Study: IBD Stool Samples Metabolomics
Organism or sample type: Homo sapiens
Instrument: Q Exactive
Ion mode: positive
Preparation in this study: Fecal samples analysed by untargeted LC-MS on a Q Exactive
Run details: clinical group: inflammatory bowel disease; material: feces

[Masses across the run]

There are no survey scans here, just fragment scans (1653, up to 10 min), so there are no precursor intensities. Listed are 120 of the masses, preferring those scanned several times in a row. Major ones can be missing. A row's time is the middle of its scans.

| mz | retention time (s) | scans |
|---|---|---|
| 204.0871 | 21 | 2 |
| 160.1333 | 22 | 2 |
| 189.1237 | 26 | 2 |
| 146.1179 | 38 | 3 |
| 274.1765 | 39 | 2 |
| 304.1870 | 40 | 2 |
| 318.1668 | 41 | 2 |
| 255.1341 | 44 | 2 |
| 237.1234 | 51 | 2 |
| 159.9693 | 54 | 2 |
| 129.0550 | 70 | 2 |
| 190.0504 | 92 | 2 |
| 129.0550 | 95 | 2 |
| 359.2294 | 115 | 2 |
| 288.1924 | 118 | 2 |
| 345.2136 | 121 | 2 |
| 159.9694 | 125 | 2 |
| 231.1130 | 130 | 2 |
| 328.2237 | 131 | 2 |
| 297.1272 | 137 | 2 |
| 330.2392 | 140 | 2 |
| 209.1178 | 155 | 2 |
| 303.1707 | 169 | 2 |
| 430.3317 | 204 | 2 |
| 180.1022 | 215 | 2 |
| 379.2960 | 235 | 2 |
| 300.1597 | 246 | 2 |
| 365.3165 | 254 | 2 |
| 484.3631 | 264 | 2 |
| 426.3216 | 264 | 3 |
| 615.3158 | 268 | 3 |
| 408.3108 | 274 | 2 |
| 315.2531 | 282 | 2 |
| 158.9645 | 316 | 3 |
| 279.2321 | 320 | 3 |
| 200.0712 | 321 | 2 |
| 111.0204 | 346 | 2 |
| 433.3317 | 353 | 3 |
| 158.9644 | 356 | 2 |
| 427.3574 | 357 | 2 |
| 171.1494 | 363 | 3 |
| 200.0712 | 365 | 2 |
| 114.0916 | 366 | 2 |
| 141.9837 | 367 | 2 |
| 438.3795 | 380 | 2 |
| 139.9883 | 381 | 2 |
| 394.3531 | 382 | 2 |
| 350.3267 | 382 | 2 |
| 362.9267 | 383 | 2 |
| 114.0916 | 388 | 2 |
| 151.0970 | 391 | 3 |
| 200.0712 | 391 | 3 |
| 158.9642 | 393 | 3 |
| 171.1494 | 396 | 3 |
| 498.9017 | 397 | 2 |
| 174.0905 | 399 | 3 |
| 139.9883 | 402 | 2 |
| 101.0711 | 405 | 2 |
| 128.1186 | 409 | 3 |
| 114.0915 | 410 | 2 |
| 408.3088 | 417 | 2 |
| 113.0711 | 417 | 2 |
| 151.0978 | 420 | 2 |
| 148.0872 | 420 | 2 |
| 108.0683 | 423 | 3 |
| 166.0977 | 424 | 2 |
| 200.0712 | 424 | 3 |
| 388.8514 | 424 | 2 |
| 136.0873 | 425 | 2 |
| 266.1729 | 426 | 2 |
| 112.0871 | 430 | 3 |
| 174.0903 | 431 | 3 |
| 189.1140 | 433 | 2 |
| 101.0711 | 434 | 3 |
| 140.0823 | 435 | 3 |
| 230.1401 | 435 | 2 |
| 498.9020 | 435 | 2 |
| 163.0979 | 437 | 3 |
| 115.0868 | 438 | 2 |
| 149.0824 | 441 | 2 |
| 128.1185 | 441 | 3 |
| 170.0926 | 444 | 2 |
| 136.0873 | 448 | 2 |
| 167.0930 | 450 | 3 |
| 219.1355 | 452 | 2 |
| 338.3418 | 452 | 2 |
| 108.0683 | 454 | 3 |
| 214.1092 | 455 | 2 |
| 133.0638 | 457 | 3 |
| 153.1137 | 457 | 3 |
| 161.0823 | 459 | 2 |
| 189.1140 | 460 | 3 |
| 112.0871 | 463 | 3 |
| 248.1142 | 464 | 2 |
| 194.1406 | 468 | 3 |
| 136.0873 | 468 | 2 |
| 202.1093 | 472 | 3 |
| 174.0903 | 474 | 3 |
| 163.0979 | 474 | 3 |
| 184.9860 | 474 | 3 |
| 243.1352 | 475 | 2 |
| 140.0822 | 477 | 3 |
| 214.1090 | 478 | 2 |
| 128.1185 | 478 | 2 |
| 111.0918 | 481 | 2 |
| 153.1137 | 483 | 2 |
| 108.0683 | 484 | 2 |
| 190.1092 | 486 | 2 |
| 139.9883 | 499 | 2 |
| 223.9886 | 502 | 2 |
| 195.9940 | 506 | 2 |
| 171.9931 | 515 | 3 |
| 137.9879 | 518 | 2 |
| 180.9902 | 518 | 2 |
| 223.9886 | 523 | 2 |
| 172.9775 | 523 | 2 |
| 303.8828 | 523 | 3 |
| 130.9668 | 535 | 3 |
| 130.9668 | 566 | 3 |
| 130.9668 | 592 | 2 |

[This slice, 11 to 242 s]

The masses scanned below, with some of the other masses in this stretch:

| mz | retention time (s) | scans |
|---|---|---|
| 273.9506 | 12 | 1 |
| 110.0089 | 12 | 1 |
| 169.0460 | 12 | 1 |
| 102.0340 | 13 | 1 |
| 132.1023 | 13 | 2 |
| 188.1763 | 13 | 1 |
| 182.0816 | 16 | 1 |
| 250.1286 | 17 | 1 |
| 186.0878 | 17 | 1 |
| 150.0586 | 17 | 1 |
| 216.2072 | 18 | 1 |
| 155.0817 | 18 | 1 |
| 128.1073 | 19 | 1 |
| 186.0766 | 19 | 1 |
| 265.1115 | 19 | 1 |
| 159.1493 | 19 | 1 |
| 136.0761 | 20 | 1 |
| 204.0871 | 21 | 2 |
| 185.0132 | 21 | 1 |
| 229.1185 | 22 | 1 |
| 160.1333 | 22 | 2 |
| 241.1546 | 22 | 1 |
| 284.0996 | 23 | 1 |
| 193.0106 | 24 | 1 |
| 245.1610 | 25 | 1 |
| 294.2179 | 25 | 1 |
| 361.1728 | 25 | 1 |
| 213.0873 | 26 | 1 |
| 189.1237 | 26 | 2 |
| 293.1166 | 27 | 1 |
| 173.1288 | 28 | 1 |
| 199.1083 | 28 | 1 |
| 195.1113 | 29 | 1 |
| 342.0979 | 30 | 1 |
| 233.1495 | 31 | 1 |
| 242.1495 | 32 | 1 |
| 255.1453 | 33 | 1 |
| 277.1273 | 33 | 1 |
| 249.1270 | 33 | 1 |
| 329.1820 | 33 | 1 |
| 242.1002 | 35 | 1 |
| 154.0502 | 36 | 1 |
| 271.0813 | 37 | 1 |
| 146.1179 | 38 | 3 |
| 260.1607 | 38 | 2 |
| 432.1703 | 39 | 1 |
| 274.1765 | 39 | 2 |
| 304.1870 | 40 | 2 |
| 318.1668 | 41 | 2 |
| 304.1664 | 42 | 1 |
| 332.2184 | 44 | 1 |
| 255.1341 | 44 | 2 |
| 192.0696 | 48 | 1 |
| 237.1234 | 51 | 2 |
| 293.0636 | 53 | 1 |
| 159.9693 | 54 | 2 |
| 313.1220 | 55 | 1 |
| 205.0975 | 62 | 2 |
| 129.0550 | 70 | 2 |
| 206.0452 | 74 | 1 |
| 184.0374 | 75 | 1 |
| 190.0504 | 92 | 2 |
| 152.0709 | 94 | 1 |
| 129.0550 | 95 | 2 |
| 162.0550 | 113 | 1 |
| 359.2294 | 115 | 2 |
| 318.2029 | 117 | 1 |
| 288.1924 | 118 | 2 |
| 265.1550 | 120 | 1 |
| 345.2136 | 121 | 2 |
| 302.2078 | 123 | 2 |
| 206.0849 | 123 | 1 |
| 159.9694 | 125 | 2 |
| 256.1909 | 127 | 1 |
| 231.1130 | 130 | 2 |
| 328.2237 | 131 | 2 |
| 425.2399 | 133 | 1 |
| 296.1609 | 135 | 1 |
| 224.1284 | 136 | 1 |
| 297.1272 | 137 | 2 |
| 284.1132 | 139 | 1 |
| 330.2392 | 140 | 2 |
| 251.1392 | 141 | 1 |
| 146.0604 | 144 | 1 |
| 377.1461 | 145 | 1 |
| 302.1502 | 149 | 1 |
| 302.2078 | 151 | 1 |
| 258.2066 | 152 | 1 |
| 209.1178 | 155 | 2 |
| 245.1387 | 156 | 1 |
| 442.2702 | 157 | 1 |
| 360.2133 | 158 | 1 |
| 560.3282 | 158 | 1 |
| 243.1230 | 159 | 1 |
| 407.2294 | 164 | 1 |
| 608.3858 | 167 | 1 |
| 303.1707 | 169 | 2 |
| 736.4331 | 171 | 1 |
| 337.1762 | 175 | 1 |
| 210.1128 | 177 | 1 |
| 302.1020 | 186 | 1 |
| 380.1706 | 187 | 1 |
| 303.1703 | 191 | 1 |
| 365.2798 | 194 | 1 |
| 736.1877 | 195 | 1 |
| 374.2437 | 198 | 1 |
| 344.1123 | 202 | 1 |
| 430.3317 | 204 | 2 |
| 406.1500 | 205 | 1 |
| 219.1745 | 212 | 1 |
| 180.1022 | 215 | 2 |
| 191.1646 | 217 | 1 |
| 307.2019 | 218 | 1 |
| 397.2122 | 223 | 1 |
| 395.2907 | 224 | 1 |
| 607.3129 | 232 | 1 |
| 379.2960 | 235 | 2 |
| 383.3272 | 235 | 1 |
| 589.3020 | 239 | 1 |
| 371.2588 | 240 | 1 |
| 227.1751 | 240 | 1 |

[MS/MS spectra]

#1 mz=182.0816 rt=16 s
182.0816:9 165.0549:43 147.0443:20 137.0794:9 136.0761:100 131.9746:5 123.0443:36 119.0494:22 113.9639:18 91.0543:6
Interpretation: Level 2: Tyrosine | C9H11NO3 | [M+H]+ | c1cc(O)ccc1CC(N)C(=O)O Stereochemistry is not determined.
Fragment ions:
- 91.0543 = C7H7+ (loss of C2H5NO3)
- 119.0494 = C8H7O+ (loss of CH5NO2)
- 123.0443 = C7H7O2+ (loss of C2H5NO)
- 136.0761 = C8H10NO+ (loss of CH2O2)
- 147.0443 = C9H7O2+ (loss of H2O + NH3)
- 165.0549 = C9H9O3+ (loss of NH3)
- 182.0816 = C9H12NO3+ (precursor)

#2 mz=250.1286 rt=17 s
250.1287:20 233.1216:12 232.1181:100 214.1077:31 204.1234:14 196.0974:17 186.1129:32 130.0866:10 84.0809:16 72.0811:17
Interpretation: C10H20NO6+; most likely C10H19NO6 as [M+H]+. No structure assigned. Confidence 0.92.
Ranked candidates for C10H19NO6 [M+H]+:
- CC(C)C(NCC1(O)OCC(O)C1O)C(=O)O (in silico), p=12%
- CC(C)C(NCC(=O)C(O)C(O)CO)C(=O)O, p=8%
- something else, p=80%
Fragment ions:
- 72.0811 = C4H10N+ (loss of C6H10O6)
- 84.0809 = C5H10N+ (loss of C5H10O6)
- 130.0866 = C6H12NO2+ (loss of C4H8O4)
- 186.1129 = C9H16NO3+ (loss of CH2O2 + H2O)
- 196.0974 = C10H14NO3+ (loss of 3 H2O)
- 204.1234 = C9H18NO4+ (loss of CH2O2)
- 214.1077 = C10H16NO4+ (loss of 2 H2O)
- 232.1181 = C10H18NO5+ (loss of H2O)
- 250.1287 = C10H20NO6+ (precursor)

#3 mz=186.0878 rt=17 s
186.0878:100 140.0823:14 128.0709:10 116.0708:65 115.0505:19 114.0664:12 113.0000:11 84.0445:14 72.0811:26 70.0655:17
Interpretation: Tentative composition C7H12N3O3+. Confidence 0.56.
Fragment ions:
- 70.0655 = C4H8N+ (loss of C3H4N2O3)
- 72.0811 = C4H10N+ (loss of C3H2N2O3)
- 84.0445 = C4H6NO+ (loss of C3H6N2O2)
- 114.0664 = C4H8N3O+ (loss of C3H4O2)
- 115.0505 = C4H7N2O2+ (loss of C3H5NO)
- 116.0708 = C5H10NO2+ (loss of C2H2N2O)
- 128.0709 = C6H10NO2+ (loss of CH2N2O)
- 140.0823 = C6H10N3O+ (loss of CH2O2)
- 186.0878 = C7H12N3O3+ (precursor)

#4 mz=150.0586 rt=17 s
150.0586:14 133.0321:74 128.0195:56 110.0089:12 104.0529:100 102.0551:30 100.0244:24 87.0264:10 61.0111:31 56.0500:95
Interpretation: Formula C5H11NO2S, ion [M+H]+. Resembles Methionine (S(C)CCC(N)C(=O)O) but not peak for peak; possibly an isomer.
Fragment ions:
- 56.0500 = C3H6N+ (loss of C2H6O2S)
- 61.0111 = C2H5S+ (loss of C3H7NO2)
- 87.0264 = C4H7S+ (loss of CH5NO2)
- 102.0551 = C4H8NO2+ (loss of CH4S)
- 104.0529 = C4H10NS+ (loss of CH2O2)
- 133.0321 = C5H9O2S+ (loss of NH3)
- 150.0586 = C5H12NO2S+ (precursor)

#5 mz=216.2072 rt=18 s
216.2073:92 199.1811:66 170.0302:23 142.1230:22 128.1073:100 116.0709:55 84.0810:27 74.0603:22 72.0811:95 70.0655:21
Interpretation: C11H26N3O+; most likely C11H25N3O as [M+H]+. No structure assigned. Confidence 0.94.
Ranked candidates for C11H25N3O [M+H]+:
- CCCC(=O)NCCCNCCCCN (in silico), p=11%
- N-[3-(4-aminobutylamino)propyl]-2-methylpropanamide, CC(C)C(=O)NCCCNCCCCN (in silico), p=4%
- something else, p=85%
Fragment ions:
- 70.0655 = C4H8N+ (loss of C7H18N2O)
- 72.0811 = C4H10N+ (loss of C7H16N2O)
- 74.0603 = C3H8NO+ (loss of C8H18N2)
- 84.0810 = C5H10N+ (loss of C6H16N2O)
- 128.1073 = C7H14NO+ (loss of C4H12N2)
- 142.1230 = C8H16NO+ (loss of C3H10N2)
- 199.1811 = C11H23N2O+ (loss of NH3)
- 216.2073 = C11H26N3O+ (precursor)

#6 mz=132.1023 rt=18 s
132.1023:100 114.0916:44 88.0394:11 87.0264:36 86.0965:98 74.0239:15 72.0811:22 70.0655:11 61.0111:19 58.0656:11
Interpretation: C6H14NO2+; most likely C6H13NO2 as [M+H]+. No structure assigned. Confidence 0.96.
Ranked candidates for C6H13NO2 [M+H]+:
- Leucine, CC(C)CC(N)C(=O)O, p=10%
- Isoleucine, CCC(C)C(N)C(=O)O, p=3%
- something else, p=87%
Fragment ions:
- 58.0656 = C3H8N+ (loss of C3H6O2)
- 70.0655 = C4H8N+ (loss of C2H6O2)
- 72.0811 = C4H10N+ (loss of C2H4O2)
- 74.0239 = C2H4NO2+ (loss of C4H10)
- 86.0965 = C5H12N+ (loss of CH2O2)
- 88.0394 = C3H6NO2+ (loss of C3H8)
- 114.0916 = C6H12NO+ (loss of H2O)
- 132.1023 = C6H14NO2+ (precursor)

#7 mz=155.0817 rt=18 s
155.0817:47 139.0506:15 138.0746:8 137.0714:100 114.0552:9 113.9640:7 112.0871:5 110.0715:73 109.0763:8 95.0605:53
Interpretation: C7H11N2O2+; most likely C7H10N2O2 as [M+H]+. No structure assigned. Confidence 0.96.
Ranked candidates for C7H10N2O2 [M+H]+:
- 3-(1-methylimidazol-4-yl)propanoic acid, Cn1cnc(CCC(=O)O)c1, p=13%
- something else, p=87%
Fragment ions:
- 95.0605 = C5H7N2+ (loss of C2H4O2)
- 109.0763 = C6H9N2+ (loss of CH2O2)
- 114.0552 = C5H8NO2+ (loss of C2H3N)
- 137.0714 = C7H9N2O+ (loss of H2O)
- 139.0506 = C6H7N2O2+ (loss of CH4)
- 155.0817 = C7H11N2O2+ (precursor)

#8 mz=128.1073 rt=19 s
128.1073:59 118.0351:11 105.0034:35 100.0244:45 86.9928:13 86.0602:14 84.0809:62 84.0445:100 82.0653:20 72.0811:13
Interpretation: Composition C7H14NO+; not identified further. Possibly formed in the source. Confidence 0.99.
Fragment ions:
- 72.0811 = C4H10N+ (loss of C3H4O)
- 82.0653 = C5H8N+ (loss of C2H6O)
- 84.0445 = C4H6NO+ (loss of C3H8)
- 84.0809 = C5H10N+ (loss of C2H4O)
- 86.0602 = C4H8NO+ (loss of C3H6)
- 128.1073 = C7H14NO+ (precursor)

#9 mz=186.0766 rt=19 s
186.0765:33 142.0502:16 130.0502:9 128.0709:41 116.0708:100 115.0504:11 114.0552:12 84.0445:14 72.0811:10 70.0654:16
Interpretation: Composition C8H12NO4+; not identified further. Confidence 0.91.
Fragment ions:
- 70.0654 = C4H8N+ (loss of C4H4O4)
- 72.0811 = C4H10N+ (loss of C4H2O4)
- 84.0445 = C4H6NO+ (loss of C4H6O3)
- 114.0552 = C5H8NO2+ (loss of C3H4O2)
- 116.0708 = C5H10NO2+ (loss of C3H2O2)
- 128.0709 = C6H10NO2+ (loss of C2H2O2)
- 130.0502 = C5H8NO3+ (loss of C3H4O)
- 142.0502 = C6H8NO3+ (loss of C2H4O)
- 186.0765 = C8H12NO4+ (precursor)

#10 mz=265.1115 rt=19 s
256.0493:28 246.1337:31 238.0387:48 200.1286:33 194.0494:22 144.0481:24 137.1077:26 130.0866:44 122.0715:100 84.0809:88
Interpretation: Composition C12H17N4OS+; not identified further. Confidence 1.00.
Fragment ions:
- 84.0809 = C5H10N+ (loss of C7H7N3OS)
- 122.0715 = C6H8N3+ (loss of C6H9NOS)
- 137.1077 = C8H13N2+ (loss of C4H4N2OS)
- 144.0481 = C6H10NOS+ (loss of C6H7N3)

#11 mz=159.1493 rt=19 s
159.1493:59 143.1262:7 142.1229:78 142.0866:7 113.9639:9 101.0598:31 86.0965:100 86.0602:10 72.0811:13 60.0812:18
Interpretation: [M+H]+ of C3:0 Cadaverine (C8H18N2O); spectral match. CCC(=O)NCCCCCN.
Fragment ions:
- 60.0812 = C3H10N+ (loss of C5H9NO)
- 72.0811 = C4H10N+ (loss of C4H9NO)
- 86.0602 = C4H8NO+ (loss of C4H11N)
- 86.0965 = C5H12N+ (loss of C3H7NO)
- 142.1229 = C8H16NO+ (loss of NH3)
- 159.1493 = C8H19N2O+ (precursor)

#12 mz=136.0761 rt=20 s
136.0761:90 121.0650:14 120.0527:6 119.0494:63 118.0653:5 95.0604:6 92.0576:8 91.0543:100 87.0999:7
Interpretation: Composition C8H10NO+; not identified further. Confidence 1.00.
Fragment ions:
- 91.0543 = C7H7+ (loss of CH3NO)
- 118.0653 = C8H8N+ (loss of H2O)
- 119.0494 = C8H7O+ (loss of NH3)
- 136.0761 = C8H10NO+ (precursor)

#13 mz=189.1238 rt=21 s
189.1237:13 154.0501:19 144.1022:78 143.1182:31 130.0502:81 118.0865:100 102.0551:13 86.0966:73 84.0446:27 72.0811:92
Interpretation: C8H17N2O3+; most likely C8H16N2O3 as [M+H]+. No structure assigned. Confidence 0.98.
Ranked candidates for C8H16N2O3 [M+H]+:
- Ala-Val, CC(N)C(=O)NC(C(=O)O)C(C)C, p=15%
- 2-(3-aminopropanoylamino)-3-methylbutanoic acid, CC(C)C(NC(=O)CCN)C(=O)O, p=4%
- something else, p=81%
Fragment ions:
- 72.0811 = C4H10N+ (loss of C4H7NO3)
- 84.0446 = C4H6NO+ (loss of C4H11NO2)
- 86.0966 = C5H12N+ (loss of C3H5NO3)
- 102.0551 = C4H8NO2+ (loss of C4H9NO)
- 118.0865 = C5H12NO2+ (loss of C3H5NO)
- 130.0502 = C5H8NO3+ (loss of C3H9N)
- 143.1182 = C7H15N2O+ (loss of CH2O2)
- 144.1022 = C7H14NO2+ (loss of CH3NO)
- 189.1237 = C8H17N2O3+ (precursor)

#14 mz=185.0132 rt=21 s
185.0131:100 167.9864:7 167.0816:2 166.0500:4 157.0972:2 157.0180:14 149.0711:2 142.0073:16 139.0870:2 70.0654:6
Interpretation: C5H5N4O2S+; most likely C5H4N4O2S as [M+H]+. No structure assigned. Confidence 0.91.
Ranked candidates for C5H4N4O2S [M+H]+:
- Thiouric acid, O=c1[nH]c(=S)c2[nH]c(=O)[nH]c2[nH]1, p=47%
- 2-amino-4H-[1,3]thiazolo[4,5-d]pyrimidine-5,7-dione, Nc1nc2[nH]c(=O)[nH]c(=O)c2s1, p=11%
- 2-sulfanylidene-7,9-dihydro-3H-purine-6,8-dione, O=c1[nH]c2[nH]c(=S)[nH]c(=O)c2[nH]1, p=7%
- 8-sulfanylidene-7,9-dihydro-3H-purine-2,6-dione, O=c1[nH]c(=O)c2[nH]c(=S)[nH]c2[nH]1, p=5%
- NC1=NC(=O)C2SC(=O)NC2=N1, p=4%
- something else, p=26%
Fragment ions:
- 142.0073 = C4H4N3OS+ (loss of HNCO)
- 157.0180 = C4H5N4OS+ (loss of CO)
- 185.0131 = C5H5N4O2S+ (precursor)

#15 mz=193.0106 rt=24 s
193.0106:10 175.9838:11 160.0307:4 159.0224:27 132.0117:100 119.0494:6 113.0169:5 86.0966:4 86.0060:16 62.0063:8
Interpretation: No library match. Candidate ion formulas, none certain: C5H9N2O2S2+ 0.77. Top candidate: [M+H]+ of C5H8N2O2S2. Under C5H9N2O2S2+: fragments: 175.9838 C5H6NO2S2+, 159.0224 C5H7N2O2S+, 132.0117 C4H6NO2S+, 113.0169 C4H5N2S+, 86.0060 C3H4NS+, 62.0063 CH4NS+. Neutral losses: NH3 to 175.9838, H2S to 159.0224.

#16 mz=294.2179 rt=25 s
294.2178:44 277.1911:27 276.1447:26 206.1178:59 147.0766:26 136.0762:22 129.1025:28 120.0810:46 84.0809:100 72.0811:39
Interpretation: Composition C16H28N3O2+; not identified further. Confidence 0.99.
Fragment ions:
- 72.0811 = C4H10N+
- 84.0809 = C5H10N+
- 120.0810 = C8H10N+ (loss of C8H18N2O2)
- 129.1025 = C6H13N2O+ (loss of C10H15NO)
- 136.0762 = C8H10NO+ (loss of C8H18N2O)
- 206.1178 = C12H16NO2+ (loss of C4H12N2)
- 277.1911 = C16H25N2O2+ (loss of NH3)
- 294.2178 = C16H28N3O2+ (precursor)

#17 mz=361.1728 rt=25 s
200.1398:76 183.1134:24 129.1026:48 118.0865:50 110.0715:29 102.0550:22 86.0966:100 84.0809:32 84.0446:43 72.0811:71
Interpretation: C14H25N4O7+; most likely C14H24N4O7 as [M+H]+. No structure assigned. Confidence 0.97.
Fragment ions:
- 72.0811 = C4H10N+
- 84.0446 = C4H6NO+
- 84.0809 = C5H10N+
- 86.0966 = C5H12N+
- 102.0550 = C4H8NO2+
- 110.0715 = C5H8N3+
- 118.0865 = C5H12NO2+
- 129.1026 = C6H13N2O+
- 183.1134 = C9H15N2O2+ (loss of C5H10N2O5)
- 200.1398 = C9H18N3O2+ (loss of C5H7NO5)

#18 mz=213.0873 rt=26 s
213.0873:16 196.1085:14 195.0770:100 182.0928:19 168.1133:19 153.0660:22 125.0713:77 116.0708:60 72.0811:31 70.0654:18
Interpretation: C9H13N2O4+; most likely C9H12N2O4 as [M+H]+. No structure assigned. Confidence 0.92.
Ranked candidates for C9H12N2O4 [M+H]+:
- O=C(O)CC1NC(=O)C2CCCN2C1=O, p=13%
- something else, p=87%
Fragment ions:
- 70.0654 = C4H8N+ (loss of C5H5NO4)
- 72.0811 = C4H10N+ (loss of C5H3NO4)
- 116.0708 = C5H10NO2+ (loss of C4H3NO2)
- 125.0713 = C6H9N2O+ (loss of C3H4O3)
- 153.0660 = C7H9N2O2+ (loss of C2H4O2)
- 195.0770 = C9H11N2O3+ (loss of H2O)
- 213.0873 = C9H13N2O4+ (precursor)

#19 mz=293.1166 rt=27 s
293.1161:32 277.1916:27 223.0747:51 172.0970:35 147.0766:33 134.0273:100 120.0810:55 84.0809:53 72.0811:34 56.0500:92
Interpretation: C11H21N2O5S+; most likely C11H20N2O5S as [M+H]+. No structure assigned. Confidence 0.98. Class: Carboxylic acids and derivatives.
Ranked candidates for C11H20N2O5S [M+H]+:
- CCCC(=O)NC(CCSCC(N)C(=O)O)C(=O)O (in silico), p=22%
- something else, p=78%
Fragment ions:
- 56.0500 = C3H6N+
- 72.0811 = C4H10N+
- 84.0809 = C5H10N+
- 120.0810 = C8H10N+
- 134.0273 = C4H8NO2S+ (loss of C7H13NO3)
- 147.0766 = C5H11N2O3+ (loss of C6H10O2S)
- 172.0970 = C8H14NO3+ (loss of C3H7NO2S)
- 223.0747 = C7H15N2O4S+ (loss of C4H6O)
- 293.1161 = C11H21N2O5S+ (precursor)

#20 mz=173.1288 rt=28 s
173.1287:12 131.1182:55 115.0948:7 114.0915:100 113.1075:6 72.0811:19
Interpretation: Level 2: N-(4-acetamidobutyl)acetamide | C8H16N2O2 | [M+H]+ | CC(=O)NCCCCNC(C)=O.
Fragment ions:
- 72.0811 = C4H10N+ (loss of C4H7NO2)
- 113.1075 = C6H13N2+ (loss of C2H4O2)
- 114.0915 = C6H12NO+ (loss of C2H5NO)
- 131.1182 = C6H15N2O+ (loss of C2H2O)
- 173.1287 = C8H17N2O2+ (precursor)

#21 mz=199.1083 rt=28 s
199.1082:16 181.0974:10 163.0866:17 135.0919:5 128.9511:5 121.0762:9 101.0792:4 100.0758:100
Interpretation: C9H15N2O3+; most likely C9H14N2O3 as [M+H]+. No structure assigned. Confidence 0.88.
Ranked candidates for C9H14N2O3 [M+H]+:
- 2-Methyl-3-(2',3',4'-trihydroxybutyl)pyrazine, Cc1nccnc1CC(O)C(O)CO, p=10%
- 4-(6-methylpyrazin-2-yl)butane-1,2,3-triol, Cc1cncc(CC(O)C(O)CO)n1, p=8%
- something else, p=82%
Fragment ions:
- 100.0758 = C5H10NO+ (loss of C4H5NO2)
- 121.0762 = C7H9N2+ (loss of C2H6O3)
- 135.0919 = C8H11N2+ (loss of CH2O2 + H2O)
- 163.0866 = C9H11N2O+ (loss of 2 H2O)
- 181.0974 = C9H13N2O2+ (loss of H2O)
- 199.1082 = C9H15N2O3+ (precursor)

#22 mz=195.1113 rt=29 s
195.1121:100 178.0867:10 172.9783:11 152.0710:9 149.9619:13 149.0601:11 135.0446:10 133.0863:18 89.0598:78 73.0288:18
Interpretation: Elutes with scan 20, and the two masses fit one molecule, C8H16N2O2, as [M+H]+ there and [M+Na]+ here. Without that clue: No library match. No confident formula. Small ions: 152.0710 C8H10NO2+, 133.0863 C6H13O3+, 89.0598 C4H9O2+, 73.0288 C3H5O2+.

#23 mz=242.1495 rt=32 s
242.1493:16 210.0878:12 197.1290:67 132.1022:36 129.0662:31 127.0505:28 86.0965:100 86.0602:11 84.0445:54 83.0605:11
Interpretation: Composition C11H20N3O3+; not identified further. Confidence 0.98. Class: Carboxylic acids and derivatives.
Fragment ions:
- 83.0605 = C4H7N2+ (loss of C7H13NO3)
- 84.0445 = C4H6NO+ (loss of C7H14N2O2)
- 86.0602 = C4H8NO+ (loss of C7H12N2O2)
- 86.0965 = C5H12N+ (loss of C6H8N2O3)
- 127.0505 = C5H7N2O2+ (loss of C6H13NO)
- 129.0662 = C5H9N2O2+ (loss of C6H11NO)
- 132.1022 = C6H14NO2+ (loss of C5H6N2O)
- 197.1290 = C10H17N2O2+ (loss of CH3NO)
- 242.1493 = C11H20N3O3+ (precursor)

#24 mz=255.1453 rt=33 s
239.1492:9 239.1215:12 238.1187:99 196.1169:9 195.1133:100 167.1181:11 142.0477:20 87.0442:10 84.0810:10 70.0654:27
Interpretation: Composition C11H19N4O3+; not identified further. Confidence 0.96.
Fragment ions:
- 70.0654 = C4H8N+ (loss of C7H11N3O3)
- 84.0810 = C5H10N+ (loss of C6H9N3O3)
- 87.0442 = C4H7O2+ (loss of C7H12N4O)
- 167.1181 = C9H15N2O+ (loss of C2H4N2O2)
- 195.1133 = C10H15N2O2+ (loss of CH4N2O)
- 238.1187 = C11H16N3O3+ (loss of NH3)

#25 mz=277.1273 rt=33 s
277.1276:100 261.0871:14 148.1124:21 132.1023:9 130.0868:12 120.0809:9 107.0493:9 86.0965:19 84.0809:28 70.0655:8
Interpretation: Composition C11H18N4NaO3+; not identified further. This ion alone may not settle the call. Confidence 0.94.
Fragment ions:
- 70.0655 = C4H8N+
- 84.0809 = C5H10N+ (loss of C6H8N3NaO3)
- 86.0965 = C5H12N+ (loss of C6H6N3NaO3)
- 107.0493 = C7H7O+ (loss of C4H11N4NaO2)
- 120.0809 = C8H10N+ (loss of C3H8N3NaO3)
- 130.0868 = C6H12NO2+ (loss of C5H6N3NaO)
- 132.1023 = C6H14NO2+ (loss of C5H4N3NaO)
- 148.1124 = C10H14N+ (loss of CH4N3NaO3)
- 277.1276 = C11H18N4NaO3+ (precursor)

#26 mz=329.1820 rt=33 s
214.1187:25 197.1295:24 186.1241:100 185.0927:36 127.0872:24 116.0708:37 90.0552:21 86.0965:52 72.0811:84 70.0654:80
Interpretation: C14H25N4O5+; most likely C14H24N4O5 as [M+H]+. No structure assigned. Confidence 0.97.
Ranked candidates for C14H24N4O5 [M+H]+:
- Asn-Val-Pro, CC(C)C(NC(=O)C(N)CC(N)=O)C(=O)N1CCCC1C(=O)O, p=48%
- something else, p=52%
Fragment ions:
- 70.0654 = C4H8N+
- 72.0811 = C4H10N+
- 86.0965 = C5H12N+
- 90.0552 = C3H8NO2+
- 116.0708 = C5H10NO2+
- 127.0872 = C6H11N2O+
- 185.0927 = C8H13N2O3+ (loss of C6H12N2O2)
- 186.1241 = C8H16N3O2+ (loss of C6H9NO3)
- 197.1295 = C10H17N2O2+ (loss of C4H8N2O3)
- 214.1187 = C9H16N3O3+ (loss of C5H9NO2)

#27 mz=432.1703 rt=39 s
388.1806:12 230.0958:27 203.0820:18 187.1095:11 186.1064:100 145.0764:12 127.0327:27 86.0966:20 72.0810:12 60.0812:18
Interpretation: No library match. Candidate ion formulas, none certain: C20H26N5O4S+ 0.47. Neutral losses: CO2 to 388.1806. Small ions: 145.0764 C9H9N2+, 86.0966 C5H12N+, 72.0810 C4H10N+, 60.0812 C3H10N+.

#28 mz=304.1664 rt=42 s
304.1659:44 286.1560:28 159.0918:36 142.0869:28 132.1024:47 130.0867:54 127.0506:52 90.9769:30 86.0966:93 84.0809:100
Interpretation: C16H22N3O3+; most likely C16H21N3O3 as [M+H]+. No structure assigned. Confidence 0.95.
Fragment ions:
- 84.0809 = C5H10N+
- 86.0966 = C5H12N+
- 127.0506 = C5H7N2O2+ (loss of C11H15NO)
- 130.0867 = C6H12NO2+ (loss of C10H10N2O)
- 132.1024 = C6H14NO2+ (loss of C10H8N2O)
- 142.0869 = C7H12NO2+ (loss of C9H10N2O)
- 159.0918 = C10H11N2+ (loss of C6H11NO3)
- 286.1560 = C16H20N3O2+ (loss of H2O)
- 304.1659 = C16H22N3O3+ (precursor)

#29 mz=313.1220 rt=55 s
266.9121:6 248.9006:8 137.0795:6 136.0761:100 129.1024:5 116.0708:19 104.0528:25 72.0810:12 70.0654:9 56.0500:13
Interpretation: C14H21N2O4S+; most likely C14H20N2O4S as [M+H]+. No structure assigned. Confidence 0.93.
Ranked candidates for C14H20N2O4S [M+H]+:
- Tyr-Met, CSCCC(NC(=O)C(N)Cc1ccc(O)cc1)C(=O)O, p=9%
- Methionyl-tyrosine, CSCCC(N)C(=O)NC(Cc1ccc(O)cc1)C(=O)O, p=9%
- something else, p=82%
Fragment ions:
- 56.0500 = C3H6N+
- 70.0654 = C4H8N+
- 72.0810 = C4H10N+
- 104.0528 = C4H10NS+
- 116.0708 = C5H10NO2+ (loss of C9H11NO2S)
- 129.1024 = C6H13N2O+ (loss of C8H8O3S)
- 136.0761 = C8H10NO+ (loss of C6H11NO3S)

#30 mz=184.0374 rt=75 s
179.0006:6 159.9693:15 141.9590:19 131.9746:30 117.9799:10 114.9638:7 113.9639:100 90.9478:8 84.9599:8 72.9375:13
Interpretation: Reads as inorganic or metal-containing ion. Confidence 0.80.

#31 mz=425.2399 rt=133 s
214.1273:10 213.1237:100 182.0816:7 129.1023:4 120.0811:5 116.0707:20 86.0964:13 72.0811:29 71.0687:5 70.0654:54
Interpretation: Composition C20H33N4O6+; not identified further. Confidence 0.99.
Fragment ions:
- 70.0654 = C4H8N+
- 72.0811 = C4H10N+
- 86.0964 = C5H12N+
- 116.0707 = C5H10NO2+
- 120.0811 = C8H10N+
- 129.1023 = C6H13N2O+
- 182.0816 = C9H12NO3+
- 213.1237 = C10H17N2O3+

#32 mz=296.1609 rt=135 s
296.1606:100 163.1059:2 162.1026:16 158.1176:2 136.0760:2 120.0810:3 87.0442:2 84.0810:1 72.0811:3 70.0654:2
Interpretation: Tentative composition C14H22N3O4+. Confidence 0.66.
Fragment ions:
- 70.0654 = C4H8N+
- 72.0811 = C4H10N+
- 84.0810 = C5H10N+
- 87.0442 = C4H7O2+
- 120.0810 = C8H10N+ (loss of C6H12N2O4)
- 136.0760 = C8H10NO+ (loss of C6H12N2O3)
- 158.1176 = C8H16NO2+ (loss of C6H6N2O2)
- 162.1026 = C9H12N3+ (loss of C5H10O4)
- 296.1606 = C14H22N3O4+ (precursor)

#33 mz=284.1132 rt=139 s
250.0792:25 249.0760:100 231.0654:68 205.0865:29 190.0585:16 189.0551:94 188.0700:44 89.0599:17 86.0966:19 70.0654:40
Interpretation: Composition C13H18NO6+; not identified further. Confidence 1.00.
Fragment ions:
- 89.0599 = C4H9O2+ (loss of C9H9NO4)
- 188.0700 = C11H10NO2+
- 189.0551 = C11H9O3+
- 205.0865 = C12H13O3+ (loss of CH5NO3)
- 231.0654 = C13H11O4+ (loss of 2 H2O + NH3)
- 249.0760 = C13H13O5+ (loss of H2O + NH3)

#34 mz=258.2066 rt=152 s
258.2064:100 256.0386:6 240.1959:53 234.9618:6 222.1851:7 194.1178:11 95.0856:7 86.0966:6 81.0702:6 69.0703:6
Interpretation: C14H28NO3+; most likely C14H27NO3 as [M+H]+. No structure assigned. Confidence 0.81.
Ranked candidates for C14H27NO3 [M+H]+:
- CC1NC(CCCCCCCC(=O)O)CCC1O, p=8%
- CC1(C)CCC(O)(CNCCCCC(=O)O)CC1, p=3%
- something else, p=89%
Fragment ions:
- 69.0703 = C5H9+ (loss of C9H19NO3)
- 81.0702 = C6H9+ (loss of C8H19NO3)
- 86.0966 = C5H12N+ (loss of C9H16O3)
- 95.0856 = C7H11+ (loss of C7H17NO3)
- 222.1851 = C14H24NO+ (loss of 2 H2O)
- 240.1959 = C14H26NO2+ (loss of H2O)
- 258.2064 = C14H28NO3+ (precursor)

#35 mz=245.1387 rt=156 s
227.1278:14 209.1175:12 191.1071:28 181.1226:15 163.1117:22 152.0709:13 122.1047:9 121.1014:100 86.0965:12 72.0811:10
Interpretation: Formula only (level 4): C12H20O5, [M+H]+.
Fragment ions:
- 121.1014 = C9H13+ (loss of C3H8O5)
- 163.1117 = C11H15O+
- 181.1226 = C11H17O2+ (loss of CH2O2 + H2O)
- 191.1071 = C12H15O2+ (loss of 3 H2O)
- 209.1175 = C12H17O3+ (loss of 2 H2O)
- 227.1278 = C12H19O4+ (loss of H2O)

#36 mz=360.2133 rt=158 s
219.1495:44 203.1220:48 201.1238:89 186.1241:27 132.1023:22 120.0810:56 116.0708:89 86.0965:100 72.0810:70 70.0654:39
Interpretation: C16H30N3O6+; most likely C16H29N3O6 as [M+H]+. No structure assigned. Confidence 0.93.
Fragment ions:
- 70.0654 = C4H8N+
- 72.0810 = C4H10N+
- 86.0965 = C5H12N+
- 116.0708 = C5H10NO2+
- 120.0810 = C8H10N+
- 132.1023 = C6H14NO2+
- 186.1241 = C8H16N3O2+ (loss of C8H14O4)
- 201.1238 = C9H17N2O3+ (loss of C7H13NO3)
- 219.1495 = C13H19N2O+

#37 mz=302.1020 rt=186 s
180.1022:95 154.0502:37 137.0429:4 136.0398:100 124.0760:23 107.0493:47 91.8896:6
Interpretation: C16H16NO5+; most likely C16H15NO5 as [M+H]+. No structure assigned. Confidence 0.99.
Fragment ions:
- 107.0493 = C7H7O+ (loss of C9H9NO4)
- 124.0760 = C7H10NO+ (loss of C9H6O4)
- 136.0398 = C7H6NO2+ (loss of C9H10O3)
- 154.0502 = C7H8NO3+ (loss of C9H8O2)

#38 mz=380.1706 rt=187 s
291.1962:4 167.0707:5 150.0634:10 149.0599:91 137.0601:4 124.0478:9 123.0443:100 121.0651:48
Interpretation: C19H26NO7+; most likely C19H22O7 as [M+NH4]+. No structure assigned. Confidence 0.97.
Fragment ions:
- 121.0651 = C8H9O+
- 123.0443 = C7H7O2+
- 137.0601 = C8H9O2+
- 149.0599 = C9H9O2+
- 167.0707 = C9H11O3+

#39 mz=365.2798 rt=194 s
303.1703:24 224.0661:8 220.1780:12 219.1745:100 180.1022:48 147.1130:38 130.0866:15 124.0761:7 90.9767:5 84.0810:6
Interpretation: C21H37N2O3+; most likely C21H36N2O3 as [M+H]+. No structure assigned. Confidence 0.93.
Ranked candidates for C21H36N2O3 [M+H]+:
- CC(C)(C)c1cc(CNCCCCC(N)C(=O)O)cc(C(C)(C)C)c1O (in silico), p=20%
- something else, p=80%
Fragment ions:
- 84.0810 = C5H10N+
- 124.0761 = C7H10NO+
- 130.0866 = C6H12NO2+
- 147.1130 = C6H15N2O2+
- 180.1022 = C10H14NO2+ (loss of C11H23NO)
- 219.1745 = C15H23O+ (loss of C6H14N2O2)

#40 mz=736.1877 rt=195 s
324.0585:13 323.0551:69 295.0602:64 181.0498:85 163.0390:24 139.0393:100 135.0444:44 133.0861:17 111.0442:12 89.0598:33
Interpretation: [M+NH4]+ of C36H30O16. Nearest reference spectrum Salvianolic acid B, O=C(C=Cc1ccc(O)c2c1C(C(=O)OC(Cc1ccc(O)c(O)c1)C(=O)O)C(c1ccc(O)c(O)c1)O2)OC(Cc1ccc(O)c(O)c1)C(=O)O; the fit is partial, so an isomer is as likely.
Fragment ions:
- 111.0442 = C6H7O2+
- 135.0444 = C8H7O2+
- 139.0393 = C7H7O3+
- 163.0390 = C9H7O3+
- 181.0498 = C9H9O4+
- 295.0602 = C17H11O5+
- 323.0551 = C18H11O6+

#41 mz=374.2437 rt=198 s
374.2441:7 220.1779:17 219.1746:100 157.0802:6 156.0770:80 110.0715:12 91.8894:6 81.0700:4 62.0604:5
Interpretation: C21H32N3O3+; most likely C21H31N3O3 as [M+H]+. No structure assigned. Confidence 0.97.
Ranked candidates for C21H31N3O3 [M+H]+:
- CC(C)(C)c1cc(CNC(Cc2cnc[nH]2)C(=O)O)cc(C(C)(C)C)c1O (in silico), p=20%
- something else, p=80%
Fragment ions:
- 62.0604 = C2H8NO+
- 81.0700 = C6H9+
- 110.0715 = C5H8N3+
- 156.0770 = C6H10N3O2+
- 219.1746 = C15H23O+ (loss of C6H9N3O2)
- 374.2441 = C21H32N3O3+ (precursor)

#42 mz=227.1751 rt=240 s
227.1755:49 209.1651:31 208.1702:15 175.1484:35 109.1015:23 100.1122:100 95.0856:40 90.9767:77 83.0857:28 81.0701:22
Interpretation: Tentative composition C12H23N2O2+. Confidence 0.78.
Fragment ions:
- 81.0701 = C6H9+ (loss of C6H14N2O2)
- 83.0857 = C6H11+ (loss of C6H12N2O2)
- 95.0856 = C7H11+ (loss of C5H12N2O2)
- 100.1122 = C6H14N+ (loss of C6H9NO2)
- 109.1015 = C8H13+ (loss of C4H10N2O2)
- 209.1651 = C12H21N2O+ (loss of H2O)
- 227.1755 = C12H23N2O2+ (precursor)

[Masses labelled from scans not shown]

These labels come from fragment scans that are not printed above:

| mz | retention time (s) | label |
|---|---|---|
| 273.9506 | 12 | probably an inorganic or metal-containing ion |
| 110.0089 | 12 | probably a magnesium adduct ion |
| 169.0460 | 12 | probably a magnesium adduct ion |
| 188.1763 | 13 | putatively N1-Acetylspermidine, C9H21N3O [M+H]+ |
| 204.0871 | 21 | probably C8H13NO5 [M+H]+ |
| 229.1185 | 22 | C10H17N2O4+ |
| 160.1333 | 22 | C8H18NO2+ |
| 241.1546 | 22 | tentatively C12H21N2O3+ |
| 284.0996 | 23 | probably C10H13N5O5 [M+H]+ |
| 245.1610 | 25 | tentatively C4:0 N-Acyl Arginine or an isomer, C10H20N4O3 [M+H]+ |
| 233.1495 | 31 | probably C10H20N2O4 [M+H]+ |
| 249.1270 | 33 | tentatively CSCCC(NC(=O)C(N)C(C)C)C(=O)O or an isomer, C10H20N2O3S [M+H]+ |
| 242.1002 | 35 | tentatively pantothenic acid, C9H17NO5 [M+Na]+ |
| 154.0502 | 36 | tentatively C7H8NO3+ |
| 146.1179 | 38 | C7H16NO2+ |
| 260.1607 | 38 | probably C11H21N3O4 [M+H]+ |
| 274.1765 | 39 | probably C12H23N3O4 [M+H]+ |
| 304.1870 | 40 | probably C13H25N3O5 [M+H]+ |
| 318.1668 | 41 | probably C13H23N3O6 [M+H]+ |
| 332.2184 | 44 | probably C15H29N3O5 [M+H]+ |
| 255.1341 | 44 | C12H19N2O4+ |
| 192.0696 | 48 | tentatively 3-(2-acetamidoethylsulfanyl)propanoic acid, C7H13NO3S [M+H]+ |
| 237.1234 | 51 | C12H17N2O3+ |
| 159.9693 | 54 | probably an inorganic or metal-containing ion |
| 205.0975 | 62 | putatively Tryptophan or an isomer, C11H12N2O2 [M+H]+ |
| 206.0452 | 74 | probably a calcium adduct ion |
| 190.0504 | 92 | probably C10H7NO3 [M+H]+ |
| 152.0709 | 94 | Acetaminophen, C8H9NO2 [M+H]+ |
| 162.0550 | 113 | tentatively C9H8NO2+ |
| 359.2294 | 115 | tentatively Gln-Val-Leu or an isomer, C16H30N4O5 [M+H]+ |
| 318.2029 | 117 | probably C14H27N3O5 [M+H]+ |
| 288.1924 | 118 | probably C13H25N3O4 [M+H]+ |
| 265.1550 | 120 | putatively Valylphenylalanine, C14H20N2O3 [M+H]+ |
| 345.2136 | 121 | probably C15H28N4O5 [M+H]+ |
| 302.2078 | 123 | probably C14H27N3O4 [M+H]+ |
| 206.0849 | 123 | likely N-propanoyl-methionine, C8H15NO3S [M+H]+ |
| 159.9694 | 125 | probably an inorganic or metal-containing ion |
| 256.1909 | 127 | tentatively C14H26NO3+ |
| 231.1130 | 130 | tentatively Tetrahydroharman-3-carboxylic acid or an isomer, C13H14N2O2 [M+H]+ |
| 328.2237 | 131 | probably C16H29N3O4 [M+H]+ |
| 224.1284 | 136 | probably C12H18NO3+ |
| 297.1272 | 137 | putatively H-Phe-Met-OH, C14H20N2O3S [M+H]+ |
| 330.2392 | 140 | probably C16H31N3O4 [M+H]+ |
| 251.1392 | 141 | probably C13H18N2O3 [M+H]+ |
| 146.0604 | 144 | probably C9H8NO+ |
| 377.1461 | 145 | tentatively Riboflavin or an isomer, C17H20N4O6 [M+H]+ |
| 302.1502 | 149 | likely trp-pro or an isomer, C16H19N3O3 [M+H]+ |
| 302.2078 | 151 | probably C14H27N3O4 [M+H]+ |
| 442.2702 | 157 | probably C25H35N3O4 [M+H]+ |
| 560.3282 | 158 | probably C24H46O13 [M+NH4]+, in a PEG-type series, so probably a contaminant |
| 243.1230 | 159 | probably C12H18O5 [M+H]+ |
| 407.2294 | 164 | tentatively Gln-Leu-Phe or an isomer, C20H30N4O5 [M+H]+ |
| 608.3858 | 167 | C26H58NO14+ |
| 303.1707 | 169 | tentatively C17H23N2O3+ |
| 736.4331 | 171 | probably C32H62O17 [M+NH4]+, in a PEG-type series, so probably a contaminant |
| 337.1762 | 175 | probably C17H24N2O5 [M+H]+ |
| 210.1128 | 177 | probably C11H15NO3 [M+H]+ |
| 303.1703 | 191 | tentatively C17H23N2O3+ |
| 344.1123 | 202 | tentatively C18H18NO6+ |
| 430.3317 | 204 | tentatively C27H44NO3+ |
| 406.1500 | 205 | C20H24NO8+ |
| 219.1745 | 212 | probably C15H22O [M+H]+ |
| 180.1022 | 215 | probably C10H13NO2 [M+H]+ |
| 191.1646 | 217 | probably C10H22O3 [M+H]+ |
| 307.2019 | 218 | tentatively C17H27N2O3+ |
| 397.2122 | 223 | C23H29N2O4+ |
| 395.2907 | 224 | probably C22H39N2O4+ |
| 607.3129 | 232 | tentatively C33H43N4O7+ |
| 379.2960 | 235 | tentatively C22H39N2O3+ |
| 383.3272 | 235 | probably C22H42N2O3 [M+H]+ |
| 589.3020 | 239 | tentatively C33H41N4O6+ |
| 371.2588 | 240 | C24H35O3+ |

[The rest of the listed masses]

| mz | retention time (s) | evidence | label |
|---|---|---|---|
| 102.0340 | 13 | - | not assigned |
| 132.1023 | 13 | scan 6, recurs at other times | probably C6H13NO2 [M+H]+ (perhaps background, or a peak's tail) |
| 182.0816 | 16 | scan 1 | putatively Tyrosine, C9H11NO3 [M+H]+ |
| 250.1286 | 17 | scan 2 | probably C10H19NO6 [M+H]+ |
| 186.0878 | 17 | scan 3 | tentatively C7H12N3O3+ |
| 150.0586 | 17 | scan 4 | tentatively Methionine or an isomer, C5H11NO2S [M+H]+ |
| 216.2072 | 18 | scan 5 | probably C11H25N3O [M+H]+ |
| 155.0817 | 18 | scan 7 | probably C7H10N2O2 [M+H]+ |
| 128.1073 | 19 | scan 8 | C7H14NO+ |
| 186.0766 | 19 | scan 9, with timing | probably [M+H-H2O]+ of the molecule that gives 204.0871 (C8H13NO5) |
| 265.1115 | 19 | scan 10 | C12H17N4OS+ |
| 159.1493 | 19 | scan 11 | putatively C3:0 Cadaverine, C8H18N2O [M+H]+ |
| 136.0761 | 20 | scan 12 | C8H10NO+ |
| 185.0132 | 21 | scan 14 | probably C5H4N4O2S [M+H]+ |
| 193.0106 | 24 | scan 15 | not assigned |
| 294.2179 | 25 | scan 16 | C16H28N3O2+ |
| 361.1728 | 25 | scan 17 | probably C14H24N4O7 [M+H]+ |
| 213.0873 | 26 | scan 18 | probably C9H12N2O4 [M+H]+ |
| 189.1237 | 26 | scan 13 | probably C8H16N2O3 [M+H]+ |
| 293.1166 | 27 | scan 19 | probably C11H20N2O5S [M+H]+ |
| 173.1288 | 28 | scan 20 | putatively N-(4-acetamidobutyl)acetamide, C8H16N2O2 [M+H]+ |
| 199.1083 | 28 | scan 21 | probably C9H14N2O3 [M+H]+ |
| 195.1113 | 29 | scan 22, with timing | probably [M+Na]+ of the molecule that gives 173.1288 (putatively N-(4-acetamidobutyl)acetamide) |
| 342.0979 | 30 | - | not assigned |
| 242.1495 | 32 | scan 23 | C11H20N3O3+ |
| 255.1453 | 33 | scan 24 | C11H19N4O3+ |
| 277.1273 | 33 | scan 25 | probably C11H18N4NaO3+ |
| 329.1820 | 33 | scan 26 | probably C14H24N4O5 [M+H]+ |
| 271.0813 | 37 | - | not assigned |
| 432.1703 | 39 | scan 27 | not assigned |
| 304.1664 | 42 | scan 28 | probably C16H21N3O3 [M+H]+ |
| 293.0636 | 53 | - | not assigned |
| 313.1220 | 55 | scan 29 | probably C14H20N2O4S [M+H]+ |
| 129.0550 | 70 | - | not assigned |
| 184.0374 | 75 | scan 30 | probably an inorganic or metal-containing ion |
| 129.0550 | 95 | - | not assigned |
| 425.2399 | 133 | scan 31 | C20H33N4O6+ |
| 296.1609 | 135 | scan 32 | tentatively C14H22N3O4+ |
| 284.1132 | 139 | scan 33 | C13H18NO6+ |
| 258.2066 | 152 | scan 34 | probably C14H27NO3 [M+H]+ |
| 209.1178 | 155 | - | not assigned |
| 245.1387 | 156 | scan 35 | probably C12H20O5 [M+H]+ |
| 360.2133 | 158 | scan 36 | probably C16H29N3O6 [M+H]+ |
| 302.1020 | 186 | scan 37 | probably C16H15NO5 [M+H]+ |
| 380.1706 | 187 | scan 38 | probably C19H22O7 [M+NH4]+ |
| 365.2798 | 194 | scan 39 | probably C21H36N2O3 [M+H]+ |
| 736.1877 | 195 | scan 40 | tentatively Salvianolic acid B or an isomer, C36H30O16 [M+NH4]+ |
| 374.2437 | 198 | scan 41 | probably C21H31N3O3 [M+H]+ |
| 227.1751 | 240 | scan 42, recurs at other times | tentatively C12H23N2O2+ (perhaps background, or a peak's tail) |

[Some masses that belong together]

- At 21 s, 2 masses probably come from one molecule, C8H13NO5: 204.0871 [M+H]+ and 186.0766 [M+H-H2O]+.
- At 28 s, 2 masses probably come from one molecule, putatively N-(4-acetamidobutyl)acetamide (C8H16N2O2): 173.1288 [M+H]+ and 195.1113 [M+Na]+.